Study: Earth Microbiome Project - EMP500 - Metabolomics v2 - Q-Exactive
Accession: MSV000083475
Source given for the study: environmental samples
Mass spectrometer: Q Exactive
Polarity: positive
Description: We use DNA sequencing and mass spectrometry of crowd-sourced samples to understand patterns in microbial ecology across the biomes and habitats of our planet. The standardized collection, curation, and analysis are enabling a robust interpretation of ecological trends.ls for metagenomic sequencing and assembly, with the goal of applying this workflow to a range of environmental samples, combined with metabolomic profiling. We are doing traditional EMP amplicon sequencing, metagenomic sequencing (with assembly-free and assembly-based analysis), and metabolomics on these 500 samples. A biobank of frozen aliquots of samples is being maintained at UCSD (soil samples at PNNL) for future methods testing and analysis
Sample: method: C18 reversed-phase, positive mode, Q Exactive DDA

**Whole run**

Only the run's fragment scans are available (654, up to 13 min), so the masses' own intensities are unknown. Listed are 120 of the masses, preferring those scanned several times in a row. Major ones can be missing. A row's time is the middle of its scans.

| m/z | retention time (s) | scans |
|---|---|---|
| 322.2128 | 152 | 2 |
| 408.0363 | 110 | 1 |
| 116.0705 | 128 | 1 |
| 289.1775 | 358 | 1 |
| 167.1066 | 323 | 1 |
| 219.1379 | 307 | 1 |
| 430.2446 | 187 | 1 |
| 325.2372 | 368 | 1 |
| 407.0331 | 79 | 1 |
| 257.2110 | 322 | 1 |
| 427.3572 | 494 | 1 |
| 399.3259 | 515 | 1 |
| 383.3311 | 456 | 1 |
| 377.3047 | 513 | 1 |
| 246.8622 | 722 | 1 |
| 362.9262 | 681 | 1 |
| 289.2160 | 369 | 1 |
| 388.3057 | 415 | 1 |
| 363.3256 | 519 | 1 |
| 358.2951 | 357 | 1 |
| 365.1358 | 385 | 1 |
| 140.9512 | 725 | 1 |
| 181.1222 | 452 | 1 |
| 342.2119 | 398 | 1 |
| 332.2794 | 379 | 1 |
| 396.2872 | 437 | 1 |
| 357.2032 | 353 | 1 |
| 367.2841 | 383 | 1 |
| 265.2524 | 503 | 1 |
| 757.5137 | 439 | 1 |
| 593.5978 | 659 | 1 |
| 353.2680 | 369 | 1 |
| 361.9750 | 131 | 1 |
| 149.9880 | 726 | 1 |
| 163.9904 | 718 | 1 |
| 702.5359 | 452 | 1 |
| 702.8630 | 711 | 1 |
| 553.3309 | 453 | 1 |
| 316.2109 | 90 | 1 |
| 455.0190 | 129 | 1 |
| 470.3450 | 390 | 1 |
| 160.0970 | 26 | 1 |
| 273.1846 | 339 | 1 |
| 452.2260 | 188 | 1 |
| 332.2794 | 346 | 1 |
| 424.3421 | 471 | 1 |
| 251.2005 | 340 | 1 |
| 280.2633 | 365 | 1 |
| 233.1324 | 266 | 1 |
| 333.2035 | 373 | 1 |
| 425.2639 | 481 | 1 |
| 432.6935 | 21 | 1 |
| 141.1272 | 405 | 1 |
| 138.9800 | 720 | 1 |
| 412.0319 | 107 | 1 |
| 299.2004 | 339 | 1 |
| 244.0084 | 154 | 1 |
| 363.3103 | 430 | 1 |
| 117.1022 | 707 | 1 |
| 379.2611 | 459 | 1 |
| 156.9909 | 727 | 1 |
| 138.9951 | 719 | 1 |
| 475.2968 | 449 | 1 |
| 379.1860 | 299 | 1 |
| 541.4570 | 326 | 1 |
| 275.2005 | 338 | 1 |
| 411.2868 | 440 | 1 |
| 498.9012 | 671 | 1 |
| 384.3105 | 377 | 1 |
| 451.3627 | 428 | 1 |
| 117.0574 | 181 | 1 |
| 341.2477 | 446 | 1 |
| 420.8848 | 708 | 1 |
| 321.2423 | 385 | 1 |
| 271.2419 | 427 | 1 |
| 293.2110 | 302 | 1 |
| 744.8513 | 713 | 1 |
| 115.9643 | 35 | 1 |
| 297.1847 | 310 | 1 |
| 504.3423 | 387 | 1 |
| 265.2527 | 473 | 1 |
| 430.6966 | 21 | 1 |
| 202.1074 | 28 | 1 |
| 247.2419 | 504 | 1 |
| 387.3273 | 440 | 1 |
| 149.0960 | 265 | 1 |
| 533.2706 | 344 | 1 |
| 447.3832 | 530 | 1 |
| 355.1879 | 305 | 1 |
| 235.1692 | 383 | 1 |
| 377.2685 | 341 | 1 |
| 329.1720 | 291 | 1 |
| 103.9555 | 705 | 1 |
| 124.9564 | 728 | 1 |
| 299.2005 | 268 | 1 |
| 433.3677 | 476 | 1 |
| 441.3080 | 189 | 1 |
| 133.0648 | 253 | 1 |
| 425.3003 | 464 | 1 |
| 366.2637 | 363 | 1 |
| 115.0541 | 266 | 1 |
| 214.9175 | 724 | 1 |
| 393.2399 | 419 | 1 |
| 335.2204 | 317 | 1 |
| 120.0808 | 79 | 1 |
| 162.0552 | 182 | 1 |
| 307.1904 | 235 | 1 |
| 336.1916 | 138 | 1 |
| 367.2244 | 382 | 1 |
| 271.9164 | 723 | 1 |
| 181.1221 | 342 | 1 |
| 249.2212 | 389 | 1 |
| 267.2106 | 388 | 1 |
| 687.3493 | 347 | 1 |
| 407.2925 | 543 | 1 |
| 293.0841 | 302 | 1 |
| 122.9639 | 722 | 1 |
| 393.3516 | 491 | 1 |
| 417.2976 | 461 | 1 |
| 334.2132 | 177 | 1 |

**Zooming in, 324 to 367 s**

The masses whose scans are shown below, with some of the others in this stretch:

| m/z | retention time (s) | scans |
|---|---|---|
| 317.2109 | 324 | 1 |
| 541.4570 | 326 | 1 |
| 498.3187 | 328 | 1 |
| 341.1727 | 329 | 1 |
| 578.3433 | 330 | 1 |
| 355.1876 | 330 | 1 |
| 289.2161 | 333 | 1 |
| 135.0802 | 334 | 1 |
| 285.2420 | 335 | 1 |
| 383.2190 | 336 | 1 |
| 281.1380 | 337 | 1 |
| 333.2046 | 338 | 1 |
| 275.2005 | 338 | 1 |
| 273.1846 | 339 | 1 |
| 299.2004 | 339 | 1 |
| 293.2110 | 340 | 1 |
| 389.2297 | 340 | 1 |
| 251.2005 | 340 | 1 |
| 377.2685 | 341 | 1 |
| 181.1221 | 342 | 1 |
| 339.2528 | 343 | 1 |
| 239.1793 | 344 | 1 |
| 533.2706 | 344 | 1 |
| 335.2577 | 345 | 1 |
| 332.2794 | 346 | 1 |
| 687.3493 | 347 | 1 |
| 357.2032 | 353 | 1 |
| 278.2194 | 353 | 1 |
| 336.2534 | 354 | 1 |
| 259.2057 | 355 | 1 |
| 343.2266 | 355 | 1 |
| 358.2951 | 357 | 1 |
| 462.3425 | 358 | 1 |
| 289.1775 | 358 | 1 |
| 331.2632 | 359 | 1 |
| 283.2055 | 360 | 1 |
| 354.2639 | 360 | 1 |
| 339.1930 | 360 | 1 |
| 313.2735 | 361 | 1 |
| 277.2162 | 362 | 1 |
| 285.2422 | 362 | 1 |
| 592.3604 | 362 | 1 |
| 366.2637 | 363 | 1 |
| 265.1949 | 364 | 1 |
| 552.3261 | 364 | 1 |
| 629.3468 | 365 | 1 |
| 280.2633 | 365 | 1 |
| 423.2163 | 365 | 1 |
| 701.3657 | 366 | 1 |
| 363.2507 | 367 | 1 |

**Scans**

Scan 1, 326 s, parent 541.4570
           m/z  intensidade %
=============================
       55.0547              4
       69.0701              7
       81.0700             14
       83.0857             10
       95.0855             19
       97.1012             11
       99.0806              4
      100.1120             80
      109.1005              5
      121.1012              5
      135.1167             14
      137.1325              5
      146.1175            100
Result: Formula candidates: C31H61N2O5+ 0.83. If C31H61N2O5+: assigned ions: 146.1175 C7H16NO2+, 137.1325 C10H17+, 135.1167 C10H15+, 121.1012 C9H13+, 109.1005 C8H13+, 100.1120 C6H14N+, 99.0806 C6H11O+, 97.1012 C7H13+, 95.0855 C7H11+, 83.0857 C6H11+, 81.0700 C6H9+, 69.0701 C5H9+, 55.0547 C4H7+.

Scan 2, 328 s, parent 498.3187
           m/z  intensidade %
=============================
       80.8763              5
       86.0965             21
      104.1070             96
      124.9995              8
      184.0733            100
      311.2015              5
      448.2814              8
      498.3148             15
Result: Tentatively the lipid LPC 15:0;O (C23H48NO8P, [M+H]+).
Peak formulas, by exact mass:
  498.3148: C23H49NO8P+ (precursor)
  448.2814: C22H43NO6P+
  184.0733: C5H15NO4P+
  124.9995: C2H6O4P+
  104.1070: C5H14NO+
  86.0965: C5H12N+

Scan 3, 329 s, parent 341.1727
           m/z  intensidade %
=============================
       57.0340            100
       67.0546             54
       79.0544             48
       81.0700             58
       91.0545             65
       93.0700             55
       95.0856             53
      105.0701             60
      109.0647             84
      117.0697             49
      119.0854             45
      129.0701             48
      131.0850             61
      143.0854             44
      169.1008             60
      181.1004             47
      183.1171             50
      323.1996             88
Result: Best ion formula, uncertain: C19H26NaO4+. Another ion of the same compound would help confirm this.
Peak formulas, by exact mass:
  183.1171: C14H15+
  181.1004: C14H13+
  169.1008: C13H13+
  143.0854: C11H11+
  131.0850: C10H11+
  129.0701: C10H9+
  119.0854: C9H11+
  117.0697: C9H9+
  109.0647: C7H9O+
  105.0701: C8H9+
  95.0856: C7H11+
  93.0700: C7H9+
  91.0545: C7H7+
  81.0700: C6H9+
  79.0544: C6H7+
  67.0546: C5H7+
  57.0340: C3H5O+

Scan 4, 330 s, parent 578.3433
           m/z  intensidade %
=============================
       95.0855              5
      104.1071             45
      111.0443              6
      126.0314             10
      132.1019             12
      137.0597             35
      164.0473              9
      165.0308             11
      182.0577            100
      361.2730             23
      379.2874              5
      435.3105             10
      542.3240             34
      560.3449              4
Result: Formula candidates: C30H48N3O8+ 0.28. By mass alone: 137.0597 C8H9O2+, 132.1019 C6H14NO2+, 111.0443 C6H7O2+, 104.1071 C5H14NO+. Possible markers: 104.1071 (choline).

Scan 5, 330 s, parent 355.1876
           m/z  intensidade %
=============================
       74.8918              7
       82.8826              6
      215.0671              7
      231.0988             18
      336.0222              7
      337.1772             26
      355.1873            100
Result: Best ion formula, uncertain: C20H28NaO4+. Another ion of the same compound would help confirm this.
Peak formulas, by exact mass:
  355.1873: C20H28NaO4+ (precursor)
  337.1772: C20H26NaO3+ loss of H2O
  231.0988: C12H16NaO3+
  215.0671: C11H12NaO3+

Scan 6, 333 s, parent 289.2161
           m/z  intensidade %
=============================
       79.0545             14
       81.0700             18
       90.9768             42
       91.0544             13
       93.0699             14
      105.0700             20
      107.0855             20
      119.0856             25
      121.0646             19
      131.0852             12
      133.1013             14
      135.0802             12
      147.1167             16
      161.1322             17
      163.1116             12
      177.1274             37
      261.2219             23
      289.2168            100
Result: Ion formula C19H29O2+; adduct and structure open.
Peak formulas, by exact mass:
  289.2168: C19H29O2+ (precursor)
  261.2219: C18H29O+ loss of CO
  177.1274: C12H17O+
  163.1116: C11H15O+
  161.1322: C12H17+
  147.1167: C11H15+
  135.0802: C9H11O+
  133.1013: C10H13+
  131.0852: C10H11+
  121.0646: C8H9O+
  119.0856: C9H11+
  107.0855: C8H11+
  105.0700: C8H9+
  93.0699: C7H9+
  91.0544: C7H7+
  81.0700: C6H9+
  79.0545: C6H7+

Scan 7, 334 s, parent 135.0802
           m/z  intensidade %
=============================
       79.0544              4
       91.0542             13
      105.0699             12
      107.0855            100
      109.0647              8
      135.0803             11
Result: C9H11O+; most likely C9H10O as [M+H]+. No structure assigned. Likely class: Benzene and substituted derivatives.
Peak formulas, by exact mass:
  135.0803: C9H11O+ (precursor)
  109.0647: C7H9O+ loss of C2H2
  107.0855: C8H11+ loss of CO
  105.0699: C8H9+ loss of CH2O
  91.0542: C7H7+ loss of C2H4O
  79.0544: C6H7+ loss of C3H4O
Candidates for C9H10O [M+H]+, with the chance of each:
  3,4-Dimethylbenzaldehyde, Cc1ccc(C=O)cc1C: 0.15
  2,4-Dimethylbenzaldehyde, Cc1ccc(C=O)c(C)c1: 0.07
  3,5-Dimethylbenzaldehyde, Cc1cc(C)cc(C=O)c1: 0.04
  not listed: 0.74

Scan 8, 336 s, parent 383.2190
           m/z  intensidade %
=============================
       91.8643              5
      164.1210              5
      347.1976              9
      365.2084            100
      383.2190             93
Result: Tentatively Iloprost, CC#CCC(C)C(O)C=CC1C(O)CC2CC(=CCCCC(=O)O)CC21 (C22H32O4, [M+Na]+). This scan alone may not settle the call.
Peak formulas, by exact mass:
  383.2190: C22H32NaO4+ (precursor)
  365.2084: C22H30NaO3+ loss of H2O
Candidates for C22H32O4 [M+Na]+, with the chance of each:
  Iloprost, CC#CCC(C)C(O)C=CC1C(O)CC2CC(=CCCCC(=O)O)CC21: 0.63
  O=C(O)CCCC=C1CC2CC(O)C(C#CC(O)C3CCCCC3)C2C1: 0.10
  CC#CCC(C)CC=C(O)C1C(O)CC2C=C(CCCCC(=O)O)CC21: 0.04
  O=C(O)CCCC=C1CC2C1CCC(O)C2C#CCC1(O)CCCCC1: 0.04
  not listed: 0.19

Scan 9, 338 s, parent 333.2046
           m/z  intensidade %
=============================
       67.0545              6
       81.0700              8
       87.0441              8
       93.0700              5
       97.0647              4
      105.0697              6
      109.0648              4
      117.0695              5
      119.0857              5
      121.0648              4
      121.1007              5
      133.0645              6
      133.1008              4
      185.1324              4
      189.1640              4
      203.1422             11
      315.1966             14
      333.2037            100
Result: By mass alone: 133.1008 C10H13+, 121.1007 C9H13+, 121.0648 C8H9O+, 119.0857 C9H11+, 117.0695 C9H9+, 109.0648 C7H9O+, 105.0697 C8H9+, 97.0647 C6H9O+, 93.0700 C7H9+, 87.0441 C4H7O2+, 81.0700 C6H9+, 67.0545 C5H7+.

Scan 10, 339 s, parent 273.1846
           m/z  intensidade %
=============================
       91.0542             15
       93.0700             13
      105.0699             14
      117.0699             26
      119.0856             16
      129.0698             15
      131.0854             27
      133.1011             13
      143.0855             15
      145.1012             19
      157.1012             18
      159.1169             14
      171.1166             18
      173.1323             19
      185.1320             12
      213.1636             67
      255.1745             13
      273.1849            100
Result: Tentatively the lipid FA 18:5;O (C18H26O3, [M+H-H2O]+).
Peak formulas, by exact mass:
  273.1849: C18H25O2+ (precursor)
  255.1745: C18H23O+ loss of H2O
  213.1636: C16H21+ loss of C2H4O2
  185.1320: C14H17+ loss of C4H8O2
  173.1323: C13H17+
  171.1166: C13H15+
  159.1169: C12H15+
  157.1012: C12H13+
  145.1012: C11H13+
  143.0855: C11H11+
  133.1011: C10H13+
  131.0854: C10H11+
  129.0698: C10H9+
  119.0856: C9H11+
  117.0699: C9H9+
  105.0699: C8H9+
  93.0700: C7H9+
  91.0542: C7H7+

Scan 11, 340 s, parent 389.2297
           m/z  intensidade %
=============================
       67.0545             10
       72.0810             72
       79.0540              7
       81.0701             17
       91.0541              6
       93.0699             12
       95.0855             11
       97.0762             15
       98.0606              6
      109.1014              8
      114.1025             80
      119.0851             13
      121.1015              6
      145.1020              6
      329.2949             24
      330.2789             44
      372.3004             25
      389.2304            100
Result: Ion formula C21H34NaO5+; adduct and structure open. This scan alone may not settle the call.

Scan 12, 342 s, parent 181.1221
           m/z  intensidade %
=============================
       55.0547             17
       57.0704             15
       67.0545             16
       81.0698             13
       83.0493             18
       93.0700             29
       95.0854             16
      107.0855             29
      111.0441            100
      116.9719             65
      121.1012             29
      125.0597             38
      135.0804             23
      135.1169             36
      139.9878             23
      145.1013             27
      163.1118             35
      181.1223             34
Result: C11H17O2+; most likely C11H16O2 as [M+H]+. No structure assigned.
Peak formulas, by exact mass:
  181.1223: C11H17O2+ (precursor)
  163.1118: C11H15O+ loss of H2O
  145.1013: C11H13+ loss of 2 H2O
  135.1169: C10H15+ loss of CH2O2
  135.0804: C9H11O+ loss of C2H6O
  125.0597: C7H9O2+ loss of C4H8
  121.1012: C9H13+ loss of C2H4O2
  111.0441: C6H7O2+ loss of C5H10
  107.0855: C8H11+ loss of C3H6O2
  95.0854: C7H11+ loss of C4H6O2
  93.0700: C7H9+ loss of C4H8O2
  83.0493: C5H7O+ loss of C6H10O
  81.0698: C6H9+
  67.0545: C5H7+
  57.0704: C4H9+
  55.0547: C4H7+

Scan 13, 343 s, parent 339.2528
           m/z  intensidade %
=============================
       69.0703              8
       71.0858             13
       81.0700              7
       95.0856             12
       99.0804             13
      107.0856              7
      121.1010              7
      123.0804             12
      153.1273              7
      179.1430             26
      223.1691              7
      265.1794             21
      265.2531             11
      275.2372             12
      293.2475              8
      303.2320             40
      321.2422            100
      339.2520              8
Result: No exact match. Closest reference: FA 18:2;O ([M+H]+ 297.2424), shifted by +42.0106 (+C2H2O). Likely C20H34O4, observed as [M+H]+. Treat the relationship as a lead only.
Peak formulas, by exact mass:
  339.2520: C20H35O4+ (precursor)
  321.2422: C20H33O3+ loss of H2O
  303.2320: C20H31O2+ loss of 2 H2O
  293.2475: C19H33O2+ loss of CH2O2
  275.2372: C19H31O+ loss of CH2O2 + H2O
  265.1794: C16H25O3+ loss of C4H10O
  223.1691: C14H23O2+
  179.1430: C12H19O+
  153.1273: C10H17O+
  123.0804: C8H11O+
  121.1010: C9H13+
  107.0856: C8H11+
  99.0804: C6H11O+
  95.0856: C7H11+
  81.0700: C6H9+

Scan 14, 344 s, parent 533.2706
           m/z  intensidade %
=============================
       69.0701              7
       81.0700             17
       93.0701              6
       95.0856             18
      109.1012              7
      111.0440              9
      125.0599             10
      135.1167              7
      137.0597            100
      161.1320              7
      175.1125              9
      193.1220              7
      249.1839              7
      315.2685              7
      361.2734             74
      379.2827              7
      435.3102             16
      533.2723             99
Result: Formula candidates: C27H42N4O3PS+ 0.20. By mass alone: 161.1320 C12H17+, 137.0597 C8H9O2+, 135.1167 C10H15+, 125.0599 C7H9O2+, 111.0440 C6H7O2+, 109.1012 C8H13+, 95.0856 C7H11+, 93.0701 C7H9+, 81.0700 C6H9+, 69.0701 C5H9+.

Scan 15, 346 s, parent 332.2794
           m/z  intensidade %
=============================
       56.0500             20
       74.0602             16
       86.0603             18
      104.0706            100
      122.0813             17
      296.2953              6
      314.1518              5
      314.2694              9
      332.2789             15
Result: C18H38NO4+; most likely C18H37NO4 as [M+H]+. No structure assigned. Likely class: Fatty Acyls.
Peak formulas, by exact mass:
  332.2789: C18H38NO4+ (precursor)
  314.2694: C18H36NO3+ loss of H2O
  122.0813: C4H12NO3+
  104.0706: C4H10NO2+
  86.0603: C4H8NO+
  74.0602: C3H8NO+
  56.0500: C3H6N+
Candidates for C18H37NO4 [M+H]+, with the chance of each:
  [bis(2-hydroxyethyl)amino] tetradecanoate, CCCCCCCCCCCCCC(=O)ON(CCO)CCO: 0.42
  CCCCCCCCCCCCCC(=O)OCC(N)(CO)CO (in silico): 0.05
  not listed: 0.53

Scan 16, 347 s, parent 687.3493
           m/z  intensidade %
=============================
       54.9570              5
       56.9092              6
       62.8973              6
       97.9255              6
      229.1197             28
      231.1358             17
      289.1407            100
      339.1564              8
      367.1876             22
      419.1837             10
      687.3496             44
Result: Formula candidates: C39H52NaO9+ 0.29.

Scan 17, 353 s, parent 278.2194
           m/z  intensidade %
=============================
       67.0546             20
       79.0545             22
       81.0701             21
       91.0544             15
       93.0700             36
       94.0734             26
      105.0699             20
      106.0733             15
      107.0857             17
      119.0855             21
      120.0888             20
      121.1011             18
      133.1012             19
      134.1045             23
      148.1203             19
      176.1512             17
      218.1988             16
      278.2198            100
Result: Ion formula C18H29O2+; adduct and structure open. The selected precursor is its M+1 isotope peak.

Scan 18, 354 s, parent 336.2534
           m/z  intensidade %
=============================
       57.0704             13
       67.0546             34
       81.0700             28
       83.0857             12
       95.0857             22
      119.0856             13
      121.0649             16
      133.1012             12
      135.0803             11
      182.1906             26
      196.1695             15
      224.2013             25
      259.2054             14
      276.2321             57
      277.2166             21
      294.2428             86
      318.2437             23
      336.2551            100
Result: Ion formula C20H34NO3+; adduct and structure open. Another ion of the same compound would help confirm this.
Peak formulas, by exact mass:
  336.2551: C20H34NO3+ (precursor)
  318.2437: C20H32NO2+ loss of H2O
  294.2428: C18H32NO2+ loss of C2H2O
  277.2166: C18H29O2+ loss of C2H5NO
  276.2321: C18H30NO+ loss of C2H4O2
  259.2054: C18H27O+ loss of C2H7NO2
  224.2013: C14H26NO+
  196.1695: C12H22NO+
  182.1906: C12H24N+
  135.0803: C9H11O+
  133.1012: C10H13+
  121.0649: C8H9O+
  119.0856: C9H11+
  95.0857: C7H11+
  83.0857: C6H11+
  81.0700: C6H9+
  67.0546: C5H7+
  57.0704: C4H9+

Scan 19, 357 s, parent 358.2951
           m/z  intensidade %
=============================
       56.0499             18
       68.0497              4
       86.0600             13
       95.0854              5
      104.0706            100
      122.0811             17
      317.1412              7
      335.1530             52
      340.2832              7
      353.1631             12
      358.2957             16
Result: Ion formula C20H40NO4+; adduct and structure open.
Peak formulas, by exact mass:
  358.2957: C20H40NO4+ (precursor)
  122.0811: C4H12NO3+
  104.0706: C4H10NO2+
  95.0854: C7H11+
  86.0600: C4H8NO+
  68.0497: C4H6N+
  56.0499: C3H6N+

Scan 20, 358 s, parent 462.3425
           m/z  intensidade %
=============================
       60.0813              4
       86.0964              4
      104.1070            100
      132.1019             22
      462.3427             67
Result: Ion formula C24H48NO7+; adduct and structure open.
Peak formulas, by exact mass:
  462.3427: C24H48NO7+ (precursor)
  132.1019: C6H14NO2+
  104.1070: C5H14NO+
  86.0964: C5H12N+
  60.0813: C3H10N+

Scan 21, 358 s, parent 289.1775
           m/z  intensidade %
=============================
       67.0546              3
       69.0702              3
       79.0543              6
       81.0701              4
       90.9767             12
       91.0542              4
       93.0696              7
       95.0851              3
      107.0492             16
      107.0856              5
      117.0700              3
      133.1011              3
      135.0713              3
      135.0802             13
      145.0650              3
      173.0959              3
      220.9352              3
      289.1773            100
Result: Ion formula C16H26NaO3+; adduct and structure open. Another ion of the same compound would help confirm this.
Peak formulas, by exact mass:
  289.1773: C16H26NaO3+ (precursor)
  145.0650: C10H9O+
  135.0802: C9H11O+
  133.1011: C10H13+
  117.0700: C9H9+
  107.0856: C8H11+
  107.0492: C7H7O+
  95.0851: C7H11+
  93.0696: C7H9+
  91.0542: C7H7+
  81.0701: C6H9+
  79.0543: C6H7+
  69.0702: C5H9+
  67.0546: C5H7+

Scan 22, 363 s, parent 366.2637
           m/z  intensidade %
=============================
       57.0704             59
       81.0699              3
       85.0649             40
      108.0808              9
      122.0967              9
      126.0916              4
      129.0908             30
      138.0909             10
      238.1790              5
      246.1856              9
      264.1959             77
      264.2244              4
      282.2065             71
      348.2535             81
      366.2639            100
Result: C21H36NO4+; most likely C21H35NO4 as [M+H]+. No structure assigned.
Peak formulas, by exact mass:
  366.2639: C21H36NO4+ (precursor)
  348.2535: C21H34NO3+ loss of H2O
  282.2065: C16H28NO3+ loss of C5H8O
  264.1959: C16H26NO2+
  246.1856: C16H24NO+
  138.0909: C8H12NO+
  129.0908: C7H13O2+
  126.0916: C7H12NO+
  122.0967: C8H12N+
  108.0808: C7H10N+
  85.0649: C5H9O+
  81.0699: C6H9+
  57.0704: C4H9+

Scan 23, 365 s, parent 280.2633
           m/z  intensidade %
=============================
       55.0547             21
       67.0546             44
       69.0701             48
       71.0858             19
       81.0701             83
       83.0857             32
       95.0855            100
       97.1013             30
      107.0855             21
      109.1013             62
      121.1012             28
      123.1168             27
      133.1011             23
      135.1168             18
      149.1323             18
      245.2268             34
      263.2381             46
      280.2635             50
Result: Ion formula C18H34NO+; adduct and structure open. Likely class: Fatty Acyls.
Peak formulas, by exact mass:
  280.2635: C18H34NO+ (precursor)
  245.2268: C18H29+ loss of H2O + NH3
  149.1323: C11H17+
  135.1168: C10H15+
  133.1011: C10H13+
  123.1168: C9H15+
  121.1012: C9H13+
  109.1013: C8H13+
  107.0855: C8H11+
  97.1013: C7H13+
  95.0855: C7H11+
  83.0857: C6H11+
  81.0701: C6H9+
  71.0858: C5H11+
  69.0701: C5H9+
  67.0546: C5H7+
  55.0547: C4H7+

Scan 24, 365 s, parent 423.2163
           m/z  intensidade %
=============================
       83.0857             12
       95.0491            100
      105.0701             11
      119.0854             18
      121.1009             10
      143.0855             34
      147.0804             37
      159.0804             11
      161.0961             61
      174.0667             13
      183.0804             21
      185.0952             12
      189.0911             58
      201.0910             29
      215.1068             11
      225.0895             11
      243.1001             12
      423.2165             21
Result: Ion formula C26H31O5+; adduct and structure open.
Peak formulas, by exact mass:
  423.2165: C26H31O5+ (precursor)
  215.1068: C14H15O2+
  201.0910: C13H13O2+
  189.0911: C12H13O2+
  185.0952: C13H13O+
  183.0804: C13H11O+
  174.0667: C11H10O2+•
  161.0961: C11H13O+
  159.0804: C11H11O+
  147.0804: C10H11O+
  143.0855: C11H11+
  121.1009: C9H13+
  119.0854: C9H11+
  105.0701: C8H9+
  95.0491: C6H7O+
  83.0857: C6H11+

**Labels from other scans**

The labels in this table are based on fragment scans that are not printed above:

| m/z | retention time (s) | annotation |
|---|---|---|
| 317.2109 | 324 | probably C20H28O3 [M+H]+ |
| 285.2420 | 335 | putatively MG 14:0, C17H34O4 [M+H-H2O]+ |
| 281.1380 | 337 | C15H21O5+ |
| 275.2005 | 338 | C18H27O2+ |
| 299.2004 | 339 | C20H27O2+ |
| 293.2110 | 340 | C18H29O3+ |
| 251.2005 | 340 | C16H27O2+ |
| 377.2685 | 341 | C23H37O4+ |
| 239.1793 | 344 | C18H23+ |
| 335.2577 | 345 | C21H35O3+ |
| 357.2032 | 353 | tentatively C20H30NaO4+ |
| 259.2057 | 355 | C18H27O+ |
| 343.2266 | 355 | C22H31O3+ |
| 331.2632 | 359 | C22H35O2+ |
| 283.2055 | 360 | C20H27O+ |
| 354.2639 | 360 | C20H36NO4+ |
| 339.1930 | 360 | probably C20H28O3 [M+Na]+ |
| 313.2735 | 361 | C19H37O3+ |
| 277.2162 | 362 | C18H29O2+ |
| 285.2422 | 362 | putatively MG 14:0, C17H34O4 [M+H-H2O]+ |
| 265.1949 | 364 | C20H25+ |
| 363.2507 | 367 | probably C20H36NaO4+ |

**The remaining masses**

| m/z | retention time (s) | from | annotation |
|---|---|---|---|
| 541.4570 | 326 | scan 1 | unlabelled |
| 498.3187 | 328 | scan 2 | tentatively LPC 15:0;O, C23H48NO8P [M+H]+ |
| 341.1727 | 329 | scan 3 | tentatively C19H26NaO4+ |
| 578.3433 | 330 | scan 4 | unlabelled |
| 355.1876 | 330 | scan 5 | tentatively C20H28NaO4+ |
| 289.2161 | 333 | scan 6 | C19H29O2+ |
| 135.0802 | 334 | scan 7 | probably C9H10O [M+H]+ |
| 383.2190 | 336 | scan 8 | tentatively Iloprost, C22H32O4 [M+Na]+ |
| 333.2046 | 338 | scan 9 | unlabelled |
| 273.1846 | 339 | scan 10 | tentatively FA 18:5;O, C18H26O3 [M+H-H2O]+ |
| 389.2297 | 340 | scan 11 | probably C21H34NaO5+ |
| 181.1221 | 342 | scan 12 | probably C11H16O2 [M+H]+ |
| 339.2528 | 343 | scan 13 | probably C20H34O4 [M+H]+ |
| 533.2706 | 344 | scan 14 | unlabelled |
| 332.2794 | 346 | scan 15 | probably C18H37NO4 [M+H]+ |
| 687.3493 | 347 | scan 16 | unlabelled |
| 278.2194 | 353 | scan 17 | perhaps an isotope peak of C18H29O2+ |
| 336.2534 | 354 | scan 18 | probably C20H34NO3+ |
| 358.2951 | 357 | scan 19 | C20H40NO4+ |
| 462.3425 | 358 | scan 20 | C24H48NO7+ |
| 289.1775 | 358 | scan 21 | probably C16H26NaO3+ |
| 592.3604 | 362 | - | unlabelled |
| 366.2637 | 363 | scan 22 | probably C21H35NO4 [M+H]+ |
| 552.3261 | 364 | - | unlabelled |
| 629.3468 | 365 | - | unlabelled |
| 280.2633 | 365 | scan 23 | C18H34NO+ |
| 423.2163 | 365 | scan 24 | C26H31O5+ |
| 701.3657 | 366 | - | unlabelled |